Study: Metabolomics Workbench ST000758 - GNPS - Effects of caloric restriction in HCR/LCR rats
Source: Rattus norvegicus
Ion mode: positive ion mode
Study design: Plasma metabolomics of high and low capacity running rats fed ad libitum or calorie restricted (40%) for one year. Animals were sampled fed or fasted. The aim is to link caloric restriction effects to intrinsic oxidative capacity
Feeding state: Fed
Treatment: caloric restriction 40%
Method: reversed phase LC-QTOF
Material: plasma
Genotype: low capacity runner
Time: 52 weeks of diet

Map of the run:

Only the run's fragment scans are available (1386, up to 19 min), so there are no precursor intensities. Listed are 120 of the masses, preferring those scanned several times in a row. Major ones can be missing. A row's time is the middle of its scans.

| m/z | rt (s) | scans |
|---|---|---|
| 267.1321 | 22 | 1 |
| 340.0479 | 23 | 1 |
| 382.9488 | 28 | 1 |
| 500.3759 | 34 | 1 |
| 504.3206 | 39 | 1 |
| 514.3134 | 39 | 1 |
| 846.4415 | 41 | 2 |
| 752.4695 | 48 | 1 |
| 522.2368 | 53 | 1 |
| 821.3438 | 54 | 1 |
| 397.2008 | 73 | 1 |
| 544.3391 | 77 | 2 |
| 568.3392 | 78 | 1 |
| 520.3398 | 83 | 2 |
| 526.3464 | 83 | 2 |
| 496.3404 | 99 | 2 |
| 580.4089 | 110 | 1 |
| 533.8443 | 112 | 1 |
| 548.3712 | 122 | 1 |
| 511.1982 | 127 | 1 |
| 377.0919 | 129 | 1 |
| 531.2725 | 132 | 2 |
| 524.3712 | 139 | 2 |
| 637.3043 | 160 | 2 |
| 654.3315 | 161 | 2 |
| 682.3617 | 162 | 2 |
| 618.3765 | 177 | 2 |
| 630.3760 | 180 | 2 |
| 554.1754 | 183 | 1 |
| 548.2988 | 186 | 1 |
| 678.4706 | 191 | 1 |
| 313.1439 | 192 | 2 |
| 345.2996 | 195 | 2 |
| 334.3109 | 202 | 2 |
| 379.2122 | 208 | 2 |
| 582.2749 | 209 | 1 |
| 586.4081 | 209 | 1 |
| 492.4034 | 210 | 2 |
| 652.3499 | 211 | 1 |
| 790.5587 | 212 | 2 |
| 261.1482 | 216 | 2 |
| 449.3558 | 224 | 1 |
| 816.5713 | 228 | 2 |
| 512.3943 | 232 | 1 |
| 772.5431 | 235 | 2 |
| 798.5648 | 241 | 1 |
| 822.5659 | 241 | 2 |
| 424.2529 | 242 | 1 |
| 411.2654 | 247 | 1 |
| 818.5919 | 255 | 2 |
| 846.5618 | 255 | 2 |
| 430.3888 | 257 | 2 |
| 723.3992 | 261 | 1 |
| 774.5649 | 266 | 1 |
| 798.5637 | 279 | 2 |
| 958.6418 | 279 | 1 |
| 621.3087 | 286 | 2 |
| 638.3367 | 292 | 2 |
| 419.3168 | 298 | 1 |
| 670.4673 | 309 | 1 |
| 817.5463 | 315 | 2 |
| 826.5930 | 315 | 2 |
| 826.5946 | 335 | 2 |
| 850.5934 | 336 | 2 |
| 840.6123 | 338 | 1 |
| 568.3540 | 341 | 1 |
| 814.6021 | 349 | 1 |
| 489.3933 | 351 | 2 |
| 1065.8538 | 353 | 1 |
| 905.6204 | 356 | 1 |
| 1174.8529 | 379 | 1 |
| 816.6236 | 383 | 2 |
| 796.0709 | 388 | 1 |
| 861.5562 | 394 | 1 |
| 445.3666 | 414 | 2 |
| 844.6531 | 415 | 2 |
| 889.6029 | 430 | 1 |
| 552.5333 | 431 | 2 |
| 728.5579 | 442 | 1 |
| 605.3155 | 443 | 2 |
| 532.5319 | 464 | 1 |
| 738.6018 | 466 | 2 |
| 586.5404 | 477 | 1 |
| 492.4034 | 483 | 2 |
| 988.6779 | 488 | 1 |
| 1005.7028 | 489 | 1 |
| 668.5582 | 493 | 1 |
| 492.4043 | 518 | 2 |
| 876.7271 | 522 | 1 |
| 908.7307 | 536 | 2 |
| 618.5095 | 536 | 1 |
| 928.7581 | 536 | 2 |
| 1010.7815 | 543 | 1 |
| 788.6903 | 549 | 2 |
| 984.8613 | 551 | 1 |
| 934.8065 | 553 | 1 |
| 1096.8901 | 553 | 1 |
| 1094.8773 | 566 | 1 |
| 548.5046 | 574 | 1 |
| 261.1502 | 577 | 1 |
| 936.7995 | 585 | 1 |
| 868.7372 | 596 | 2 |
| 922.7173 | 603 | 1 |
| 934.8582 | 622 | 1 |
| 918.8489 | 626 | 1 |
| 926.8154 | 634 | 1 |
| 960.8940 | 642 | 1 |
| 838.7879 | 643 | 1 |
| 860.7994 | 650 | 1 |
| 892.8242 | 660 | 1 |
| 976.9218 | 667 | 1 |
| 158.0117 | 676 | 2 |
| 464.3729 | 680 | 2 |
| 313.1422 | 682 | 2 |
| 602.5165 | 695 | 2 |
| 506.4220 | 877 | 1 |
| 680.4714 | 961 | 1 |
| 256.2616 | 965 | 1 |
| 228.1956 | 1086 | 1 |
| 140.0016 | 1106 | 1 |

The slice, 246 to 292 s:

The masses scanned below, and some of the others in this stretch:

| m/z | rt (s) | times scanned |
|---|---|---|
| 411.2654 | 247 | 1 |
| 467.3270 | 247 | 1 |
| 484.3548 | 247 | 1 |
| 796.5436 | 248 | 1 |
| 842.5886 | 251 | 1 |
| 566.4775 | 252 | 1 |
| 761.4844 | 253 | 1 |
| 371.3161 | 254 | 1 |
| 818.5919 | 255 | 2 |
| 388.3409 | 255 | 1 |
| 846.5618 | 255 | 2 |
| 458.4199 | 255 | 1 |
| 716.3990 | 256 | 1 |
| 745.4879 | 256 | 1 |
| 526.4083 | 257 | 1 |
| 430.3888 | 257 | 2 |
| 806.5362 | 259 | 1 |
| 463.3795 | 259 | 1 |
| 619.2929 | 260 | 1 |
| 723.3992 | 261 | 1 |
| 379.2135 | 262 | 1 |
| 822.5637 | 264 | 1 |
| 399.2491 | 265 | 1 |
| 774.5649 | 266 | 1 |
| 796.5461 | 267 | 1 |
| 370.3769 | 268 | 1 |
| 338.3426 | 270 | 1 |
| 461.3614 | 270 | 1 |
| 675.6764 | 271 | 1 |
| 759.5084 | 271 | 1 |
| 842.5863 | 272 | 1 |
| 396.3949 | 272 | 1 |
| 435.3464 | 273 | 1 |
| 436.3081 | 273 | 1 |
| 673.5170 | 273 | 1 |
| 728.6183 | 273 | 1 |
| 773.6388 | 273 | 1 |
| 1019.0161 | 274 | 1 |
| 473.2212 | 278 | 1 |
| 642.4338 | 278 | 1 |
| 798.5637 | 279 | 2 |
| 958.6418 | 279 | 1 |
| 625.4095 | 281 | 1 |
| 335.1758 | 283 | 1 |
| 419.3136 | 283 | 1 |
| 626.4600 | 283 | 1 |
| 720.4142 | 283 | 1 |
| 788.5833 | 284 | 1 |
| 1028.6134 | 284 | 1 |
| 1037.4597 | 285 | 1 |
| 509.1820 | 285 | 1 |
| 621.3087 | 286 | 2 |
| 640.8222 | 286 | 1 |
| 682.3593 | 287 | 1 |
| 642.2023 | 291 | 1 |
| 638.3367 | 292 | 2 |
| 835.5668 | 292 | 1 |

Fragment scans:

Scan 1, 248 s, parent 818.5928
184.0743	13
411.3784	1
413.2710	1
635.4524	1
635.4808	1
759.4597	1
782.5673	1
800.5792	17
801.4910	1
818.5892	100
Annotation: Best ion formula, uncertain: C44H85NO10P+. This scan alone may not settle the call.
Peaks:
- 184.0743 C5H15NO4P+
- 782.5673 C44H81NO8P+ (2 H2O lost)
- 800.5792 C44H83NO9P+ (H2O lost)
- 818.5892 precursor

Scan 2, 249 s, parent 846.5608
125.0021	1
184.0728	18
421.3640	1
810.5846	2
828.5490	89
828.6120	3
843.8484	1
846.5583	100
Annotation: Best ion formula, uncertain: C46H82NNaO9P+. Another ion of the same compound would help confirm this.
Peaks:
- 828.5490 C46H80NNaO8P+ (H2O lost)
- 846.5583 precursor

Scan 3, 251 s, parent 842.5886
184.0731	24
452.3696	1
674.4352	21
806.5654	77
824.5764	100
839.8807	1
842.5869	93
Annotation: Best ion formula, uncertain: C46H85NO10P+. Another ion of the same compound would help confirm this.

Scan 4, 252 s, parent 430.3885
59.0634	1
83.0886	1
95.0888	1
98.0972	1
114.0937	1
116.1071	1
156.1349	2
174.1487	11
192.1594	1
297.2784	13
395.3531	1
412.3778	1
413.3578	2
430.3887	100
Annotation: Ion C25H52NO4+, likely [M+H]+ of C25H51NO4; structure open. Likely class: Fatty Acyls. This scan alone may not settle the call.
Ranked candidates for C25H51NO4 [M+H]+:
- CCCCCCCCCCCCCCCC(=O)OC(C)CN(CC(C)O)CC(C)O (in silico): 0.16
- not listed: 0.84
Peaks:
- 98.0972 C6H12N+
- 116.1071 C6H14NO+
- 174.1487 C9H20NO2+
- 192.1594 C9H22NO3+
- 297.2784 C19H37O2+
- 395.3531 C25H47O3+ (H2O + NH3 lost)
- 412.3778 C25H50NO3+ (H2O lost)
- 430.3887 precursor

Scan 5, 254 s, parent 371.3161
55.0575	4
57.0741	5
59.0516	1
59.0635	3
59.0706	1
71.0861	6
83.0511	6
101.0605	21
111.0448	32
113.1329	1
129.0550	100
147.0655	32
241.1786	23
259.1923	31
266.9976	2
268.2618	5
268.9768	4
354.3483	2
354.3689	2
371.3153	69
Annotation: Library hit: Di(2-ethylhexyl) adipate; C22H42O4; [M+H]+; C(C)C(CCCC)COC(=O)CCCCC(=O)OCC(CC)CCCC. No standard was run, so an isomer is possible. Class: Lipids and lipid-like molecules / Fatty Acyls.
Peaks:
- 71.0861 C5H11+
- 101.0605 C5H9O2+
- 111.0448 C6H7O2+
- 129.0550 C6H9O3+
- 147.0655 C6H11O4+
- 259.1923 C14H27O4+ (piece *OC(=O)CCCCC(=O)OCC(CC)CCCC)
- 371.3153 precursor

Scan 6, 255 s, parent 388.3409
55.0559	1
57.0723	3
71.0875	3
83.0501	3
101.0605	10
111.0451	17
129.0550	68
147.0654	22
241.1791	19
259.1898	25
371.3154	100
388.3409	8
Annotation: Comes out with scan 5, and the two masses fit one molecule, C22H42O4, as [M+H]+ there and [M+NH4]+ here. That would make the ion C22H46NO4+.
Peaks:
- 101.0605 C5H9O2+
- 111.0451 C6H7O2+
- 129.0550 C6H9O3+
- 147.0654 C6H11O4+
- 259.1898 C14H27O4+
- 371.3154 C22H43O4+ (NH3 lost)
- 388.3409 precursor

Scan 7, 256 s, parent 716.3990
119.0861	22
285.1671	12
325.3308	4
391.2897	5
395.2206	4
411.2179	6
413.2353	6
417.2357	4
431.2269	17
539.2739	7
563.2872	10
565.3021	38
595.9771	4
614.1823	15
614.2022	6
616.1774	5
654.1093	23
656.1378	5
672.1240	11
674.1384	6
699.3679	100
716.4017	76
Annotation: Small ions: 119.0861 C9H11+. Candidate ion formulas, none certain: C39H58NO11+, score 0.11.

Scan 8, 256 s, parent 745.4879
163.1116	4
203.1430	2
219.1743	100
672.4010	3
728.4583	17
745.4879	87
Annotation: Tentatively CC(C)(C)c1cc(Cn2c(=O)n(Cc3cc(C(C)(C)C)c(O)c(C(C)(C)C)c3)c(=O)n(Cc3cc(C(C)(C)C)c(O)c(C(C)(C)C)c3)c2=O)ccc1O (C44H61N3O6, [M+NH4]+).
Ranked candidates for C44H61N3O6 [M+NH4]+:
- CC(C)(C)c1cc(Cn2c(=O)n(Cc3cc(C(C)(C)C)c(O)c(C(C)(C)C)c3)c(=O)n(Cc3cc(C(C)(C)C)c(O)c(C(C)(C)C)c3)c2=O)ccc1O: 0.67
- not listed: 0.33
Peaks:
- 163.1116 C11H15O+
- 219.1743 C15H23O+
- 745.4879 precursor

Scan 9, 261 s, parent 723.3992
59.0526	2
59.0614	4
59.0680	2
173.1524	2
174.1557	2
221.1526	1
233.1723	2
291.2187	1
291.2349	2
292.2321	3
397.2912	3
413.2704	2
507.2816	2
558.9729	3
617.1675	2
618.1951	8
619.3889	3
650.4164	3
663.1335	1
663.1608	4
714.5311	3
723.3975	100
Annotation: Small ions: 59.0614 C2H7N2+.

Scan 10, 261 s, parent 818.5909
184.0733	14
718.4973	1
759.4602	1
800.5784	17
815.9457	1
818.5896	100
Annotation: Ion C44H85NO10P+, likely [M+H]+ of C44H84NO10P; structure open. Likely class: Glycerophospholipids.
Peaks:
- 184.0733 C5H15NO4P+
- 800.5784 C44H83NO9P+ (H2O lost)
- 818.5896 precursor

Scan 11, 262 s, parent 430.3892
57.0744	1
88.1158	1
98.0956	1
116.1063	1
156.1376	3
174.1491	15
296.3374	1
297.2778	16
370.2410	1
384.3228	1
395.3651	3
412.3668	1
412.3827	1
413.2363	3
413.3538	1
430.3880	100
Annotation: Candidate ion formulas, none certain: C25H52NO4+, score 0.69. Assuming C25H52NO4+: assigned product ions: 297.2778 C19H37O2+, 174.1491 C9H20NO2+, 116.1063 C6H14NO+.

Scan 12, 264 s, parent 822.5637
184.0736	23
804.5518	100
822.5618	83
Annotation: Likely the lipid PC 38:6;O (C46H80NO9P, [M+H]+).
Peaks:
- 184.0736 C5H15NO4P+
- 804.5518 C46H79NO8P+ (H2O lost)
- 822.5618 precursor

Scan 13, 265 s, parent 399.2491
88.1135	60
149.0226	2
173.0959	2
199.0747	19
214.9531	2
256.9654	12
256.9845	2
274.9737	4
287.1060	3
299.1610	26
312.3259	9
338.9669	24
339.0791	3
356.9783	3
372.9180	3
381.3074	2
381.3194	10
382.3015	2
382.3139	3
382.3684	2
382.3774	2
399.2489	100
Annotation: Ion formula C18H40O7P+; adduct and structure open. This scan alone may not settle the call.

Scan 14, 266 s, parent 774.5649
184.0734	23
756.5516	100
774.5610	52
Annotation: Likely the lipid PC 34:2;O (C42H80NO9P, [M+H]+).
Peaks:
- 184.0734 C5H15NO4P+
- 756.5516 C42H79NO8P+ (H2O lost)
- 774.5610 precursor

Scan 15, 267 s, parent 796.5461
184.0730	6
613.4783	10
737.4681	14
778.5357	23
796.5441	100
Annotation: Appears at about the same time as scan 14, and the two masses fit one molecule, C42H80NO9P, as [M+H]+ there and [M+Na]+ here. A weak lead: PC 34:2;O, C42H80NO9P, [M+Na]+. Another ion of the same compound would help confirm this.
Peaks:
- 778.5357 C42H78NNaO8P+ (H2O lost)
- 796.5441 precursor

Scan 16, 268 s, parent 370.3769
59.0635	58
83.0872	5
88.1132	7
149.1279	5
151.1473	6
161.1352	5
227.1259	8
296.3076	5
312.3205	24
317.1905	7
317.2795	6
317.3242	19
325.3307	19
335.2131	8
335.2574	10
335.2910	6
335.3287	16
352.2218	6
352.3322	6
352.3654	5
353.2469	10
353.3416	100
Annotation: Small ions: 149.1279 C6H17N2O2+, 88.1132 C5H14N+.

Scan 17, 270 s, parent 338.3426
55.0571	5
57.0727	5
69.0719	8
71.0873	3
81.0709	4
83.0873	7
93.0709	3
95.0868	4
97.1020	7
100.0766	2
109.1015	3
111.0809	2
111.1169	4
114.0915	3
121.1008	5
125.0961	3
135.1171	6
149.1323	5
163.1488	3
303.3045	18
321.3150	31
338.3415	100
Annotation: Ion formula C22H44NO+; adduct and structure open. Likely class: Fatty Acyls.
Peaks:
- 81.0709 C6H9+
- 93.0709 C7H9+
- 95.0868 C7H11+
- 97.1020 C7H13+
- 100.0766 C5H10NO+
- 109.1015 C8H13+
- 111.0809 C7H11O+
- 111.1169 C8H15+
- 114.0915 C6H12NO+
- 121.1008 C9H13+
- 125.0961 C8H13O+
- 135.1171 C10H15+
- 149.1323 C11H17+
- 163.1488 C12H19+
- 303.3045 C22H39+ (H2O + NH3 lost)
- 321.3150 C22H41O+ (NH3 lost)
- 338.3415 precursor

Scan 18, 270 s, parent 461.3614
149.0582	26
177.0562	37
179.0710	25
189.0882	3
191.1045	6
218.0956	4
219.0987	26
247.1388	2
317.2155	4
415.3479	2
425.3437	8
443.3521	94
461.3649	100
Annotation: Ion formula C29H49O4+; adduct and structure open.
Ranked candidates for C29H48O4 [M+H]+:
- Cc1c(C)c2c(c(C(=O)O)c1O)CCC(C)(CCCC(C)CCCC(C)CCCC(C)C)O2: 0.27
- Cc1c(O)c(C)c(C(=O)O)c2c1CCC(C)(CCCC(C)CCCC(C)CCCC(C)C)O2: 0.23
- Cc1c(O)c(C(=O)O)c(C)c2c1CCC(C)(CCCC(C)CCCC(C)CCCC(C)C)O2 (in silico): 0.05
- CCCCCCCCCCCCCCCCC1(C)CCc2c(c(C)c(C)c(O)c2C(=O)O)O1: 0.04
- not listed: 0.41
Peaks:
- 177.0562 C10H9O3+
- 179.0710 C10H11O3+
- 425.3437 C29H45O2+ (2 H2O lost)
- 443.3521 C29H47O3+ (H2O lost)
- 461.3649 precursor

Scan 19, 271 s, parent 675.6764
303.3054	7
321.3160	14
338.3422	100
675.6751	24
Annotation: Ion formula C44H87N2O2+; adduct and structure open. Likely class: Fatty Acyls.
Peaks:
- 303.3054 C22H39+
- 321.3160 C22H41O+
- 338.3422 C22H44NO+
- 675.6751 precursor

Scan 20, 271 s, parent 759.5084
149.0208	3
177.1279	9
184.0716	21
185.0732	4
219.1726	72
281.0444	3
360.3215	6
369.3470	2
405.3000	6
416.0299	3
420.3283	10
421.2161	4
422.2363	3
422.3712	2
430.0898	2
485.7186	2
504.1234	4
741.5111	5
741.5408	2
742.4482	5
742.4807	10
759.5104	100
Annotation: Candidate ion formulas, none certain: C45H67N4O6+, score 0.09.

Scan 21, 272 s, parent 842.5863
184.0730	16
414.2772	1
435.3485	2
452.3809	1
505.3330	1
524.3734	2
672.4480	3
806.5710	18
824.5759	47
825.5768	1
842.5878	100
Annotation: Neutral losses: H2O to 824.5759, 2 H2O to 806.5710.

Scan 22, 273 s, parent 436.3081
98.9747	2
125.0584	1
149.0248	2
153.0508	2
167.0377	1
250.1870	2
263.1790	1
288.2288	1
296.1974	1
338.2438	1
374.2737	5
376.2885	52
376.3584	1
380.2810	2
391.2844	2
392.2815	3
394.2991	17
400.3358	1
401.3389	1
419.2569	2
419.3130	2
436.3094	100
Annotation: Neutral losses: C2H2O to 394.2991, C2H4O2 to 376.2885.

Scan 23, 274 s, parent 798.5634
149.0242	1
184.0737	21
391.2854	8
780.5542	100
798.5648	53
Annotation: Ion C44H81NO9P+, likely [M+H]+ of C44H80NO9P; structure open. Likely class: Glycerophospholipids.
Peaks:
- 184.0737 C5H15NO4P+
- 391.2854 C24H39O4+
- 780.5542 C44H79NO8P+ (H2O lost)
- 798.5648 precursor

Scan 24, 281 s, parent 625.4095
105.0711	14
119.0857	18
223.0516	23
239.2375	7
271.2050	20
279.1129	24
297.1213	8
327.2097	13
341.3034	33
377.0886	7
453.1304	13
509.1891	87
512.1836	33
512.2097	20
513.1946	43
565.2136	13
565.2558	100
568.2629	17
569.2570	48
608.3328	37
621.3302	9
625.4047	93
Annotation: Small ions: 119.0857 C9H11+, 105.0711 C8H9+.

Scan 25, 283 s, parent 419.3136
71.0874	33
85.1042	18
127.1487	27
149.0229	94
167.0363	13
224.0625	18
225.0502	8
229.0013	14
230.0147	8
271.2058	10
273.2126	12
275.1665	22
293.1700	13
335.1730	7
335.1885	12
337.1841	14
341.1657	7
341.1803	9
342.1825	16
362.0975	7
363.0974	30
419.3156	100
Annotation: Ion C26H43O4+, likely [M+H]+ of C26H42O4; structure open.

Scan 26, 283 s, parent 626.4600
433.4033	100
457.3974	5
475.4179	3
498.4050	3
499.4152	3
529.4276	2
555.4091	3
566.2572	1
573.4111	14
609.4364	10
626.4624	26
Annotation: Ion C35H64NO8+, likely [M+NH4]+ of C35H60O8; structure open.
Ranked candidates for C35H60O8 [M+NH4]+:
- CCCCCCCCCCCCCCCCCCCCCCCc1cc(O)cc(OC2OC(C(=O)O)C(O)C(O)C2O)c1 (in silico): 0.14
- CCCCCCCCCCCCCCCCCCCCCc1cc(OC)c(C)c(OC2OC(C(=O)O)C(O)C(O)C2O)c1 (in silico): 0.03
- not listed: 0.83
Peaks:
- 433.4033 C29H53O2+
- 609.4364 C35H61O8+ (NH3 lost)
- 626.4624 precursor

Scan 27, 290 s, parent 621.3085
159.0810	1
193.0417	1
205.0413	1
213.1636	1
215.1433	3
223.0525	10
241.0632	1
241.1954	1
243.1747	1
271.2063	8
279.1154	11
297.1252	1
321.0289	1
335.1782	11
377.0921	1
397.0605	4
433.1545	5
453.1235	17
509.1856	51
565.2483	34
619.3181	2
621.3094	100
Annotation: Ion C33H51O7P2+, likely [M+H]+ of C33H50O7P2; structure open. Likely class: Benzene and substituted derivatives.
Peaks:
- 215.1433 C15H19O+
- 223.0525 C11H12O3P+
- 271.2063 C19H27O+
- 279.1154 C15H20O3P+
- 397.0605 C17H19O7P2+
- 433.1545 C19H31O7P2+
- 453.1235 C21H27O7P2+
- 509.1856 C25H35O7P2+
- 565.2483 C29H43O7P2+ (C4H8 lost)
- 621.3094 precursor

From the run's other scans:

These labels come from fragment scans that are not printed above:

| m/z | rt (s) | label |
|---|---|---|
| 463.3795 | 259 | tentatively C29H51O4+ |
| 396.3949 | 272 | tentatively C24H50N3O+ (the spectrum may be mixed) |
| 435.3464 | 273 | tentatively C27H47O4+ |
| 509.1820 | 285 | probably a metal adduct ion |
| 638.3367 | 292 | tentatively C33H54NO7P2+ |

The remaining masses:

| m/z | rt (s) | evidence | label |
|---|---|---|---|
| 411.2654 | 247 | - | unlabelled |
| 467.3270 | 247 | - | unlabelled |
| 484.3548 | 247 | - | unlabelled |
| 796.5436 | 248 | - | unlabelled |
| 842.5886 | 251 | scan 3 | tentatively C46H85NO10P+ |
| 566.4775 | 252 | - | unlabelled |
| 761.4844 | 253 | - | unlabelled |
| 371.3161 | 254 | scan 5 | putatively Di(2-ethylhexyl) adipate, C22H42O4 [M+H]+, usually a lab contaminant |
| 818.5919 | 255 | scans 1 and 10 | probably C44H84NO10P [M+H]+ |
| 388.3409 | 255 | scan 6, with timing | probably [M+NH4]+ of the molecule that gives 371.3161 (putatively Di(2-ethylhexyl) adipate), usually a lab contaminant |
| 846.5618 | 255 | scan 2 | tentatively C46H82NNaO9P+ |
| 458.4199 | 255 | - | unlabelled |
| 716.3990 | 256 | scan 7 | unlabelled |
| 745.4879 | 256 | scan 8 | tentatively CC(C)(C)c1cc(Cn2c(=O)n(Cc3cc(C(C)(C)C)c(O)c(C(C)(C)C)c3)c(=O)n(Cc3cc(C(C)(C)C)c(O)c(C(C)(C)C)c3)c2=O)ccc1O, C44H61N3O6 [M+NH4]+, usually a lab contaminant |
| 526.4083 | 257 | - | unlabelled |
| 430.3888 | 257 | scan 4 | probably C25H51NO4 [M+H]+ |
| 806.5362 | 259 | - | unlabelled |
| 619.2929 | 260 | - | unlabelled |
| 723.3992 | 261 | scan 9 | unlabelled |
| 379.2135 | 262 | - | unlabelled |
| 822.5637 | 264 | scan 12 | likely PC 38:6;O, C46H80NO9P [M+H]+ |
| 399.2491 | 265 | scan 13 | probably C18H40O7P+ |
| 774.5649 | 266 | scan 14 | likely PC 34:2;O, C42H80NO9P [M+H]+ |
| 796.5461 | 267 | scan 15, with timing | probably [M+Na]+ of the molecule that gives 774.5649 (likely PC 34:2;O) |
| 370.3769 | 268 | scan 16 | unlabelled |
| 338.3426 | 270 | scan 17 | C22H44NO+ |
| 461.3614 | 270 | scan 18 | C29H49O4+ |
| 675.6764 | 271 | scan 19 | C44H87N2O2+ |
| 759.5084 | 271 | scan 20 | unlabelled |
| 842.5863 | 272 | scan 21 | unlabelled |
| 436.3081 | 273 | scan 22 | unlabelled |
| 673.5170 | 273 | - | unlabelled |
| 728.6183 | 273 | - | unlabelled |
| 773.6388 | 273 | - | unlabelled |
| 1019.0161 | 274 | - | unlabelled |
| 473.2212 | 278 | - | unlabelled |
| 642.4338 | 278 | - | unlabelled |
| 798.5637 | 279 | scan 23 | probably C44H80NO9P [M+H]+ |
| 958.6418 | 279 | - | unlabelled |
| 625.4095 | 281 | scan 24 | unlabelled |
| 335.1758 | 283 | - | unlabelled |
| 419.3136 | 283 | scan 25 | probably C26H42O4 [M+H]+ |
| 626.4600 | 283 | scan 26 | probably C35H60O8 [M+NH4]+ |
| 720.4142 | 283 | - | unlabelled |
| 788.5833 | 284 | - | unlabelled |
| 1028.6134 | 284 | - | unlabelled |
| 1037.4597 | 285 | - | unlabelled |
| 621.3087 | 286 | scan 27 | probably C33H50O7P2 [M+H]+ |
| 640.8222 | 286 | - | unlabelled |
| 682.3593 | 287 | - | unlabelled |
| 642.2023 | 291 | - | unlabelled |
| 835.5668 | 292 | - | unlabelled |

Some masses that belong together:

- At 254 s, 2 masses probably come from one molecule, putatively Di(2-ethylhexyl) adipate (C22H42O4), usually a lab contaminant: 371.3161 [M+H]+ and 388.3409 [M+NH4]+.
- At 266 s, 2 masses probably come from one molecule, likely PC 34:2;O (C42H80NO9P): 774.5649 [M+H]+ and 796.5461 [M+Na]+.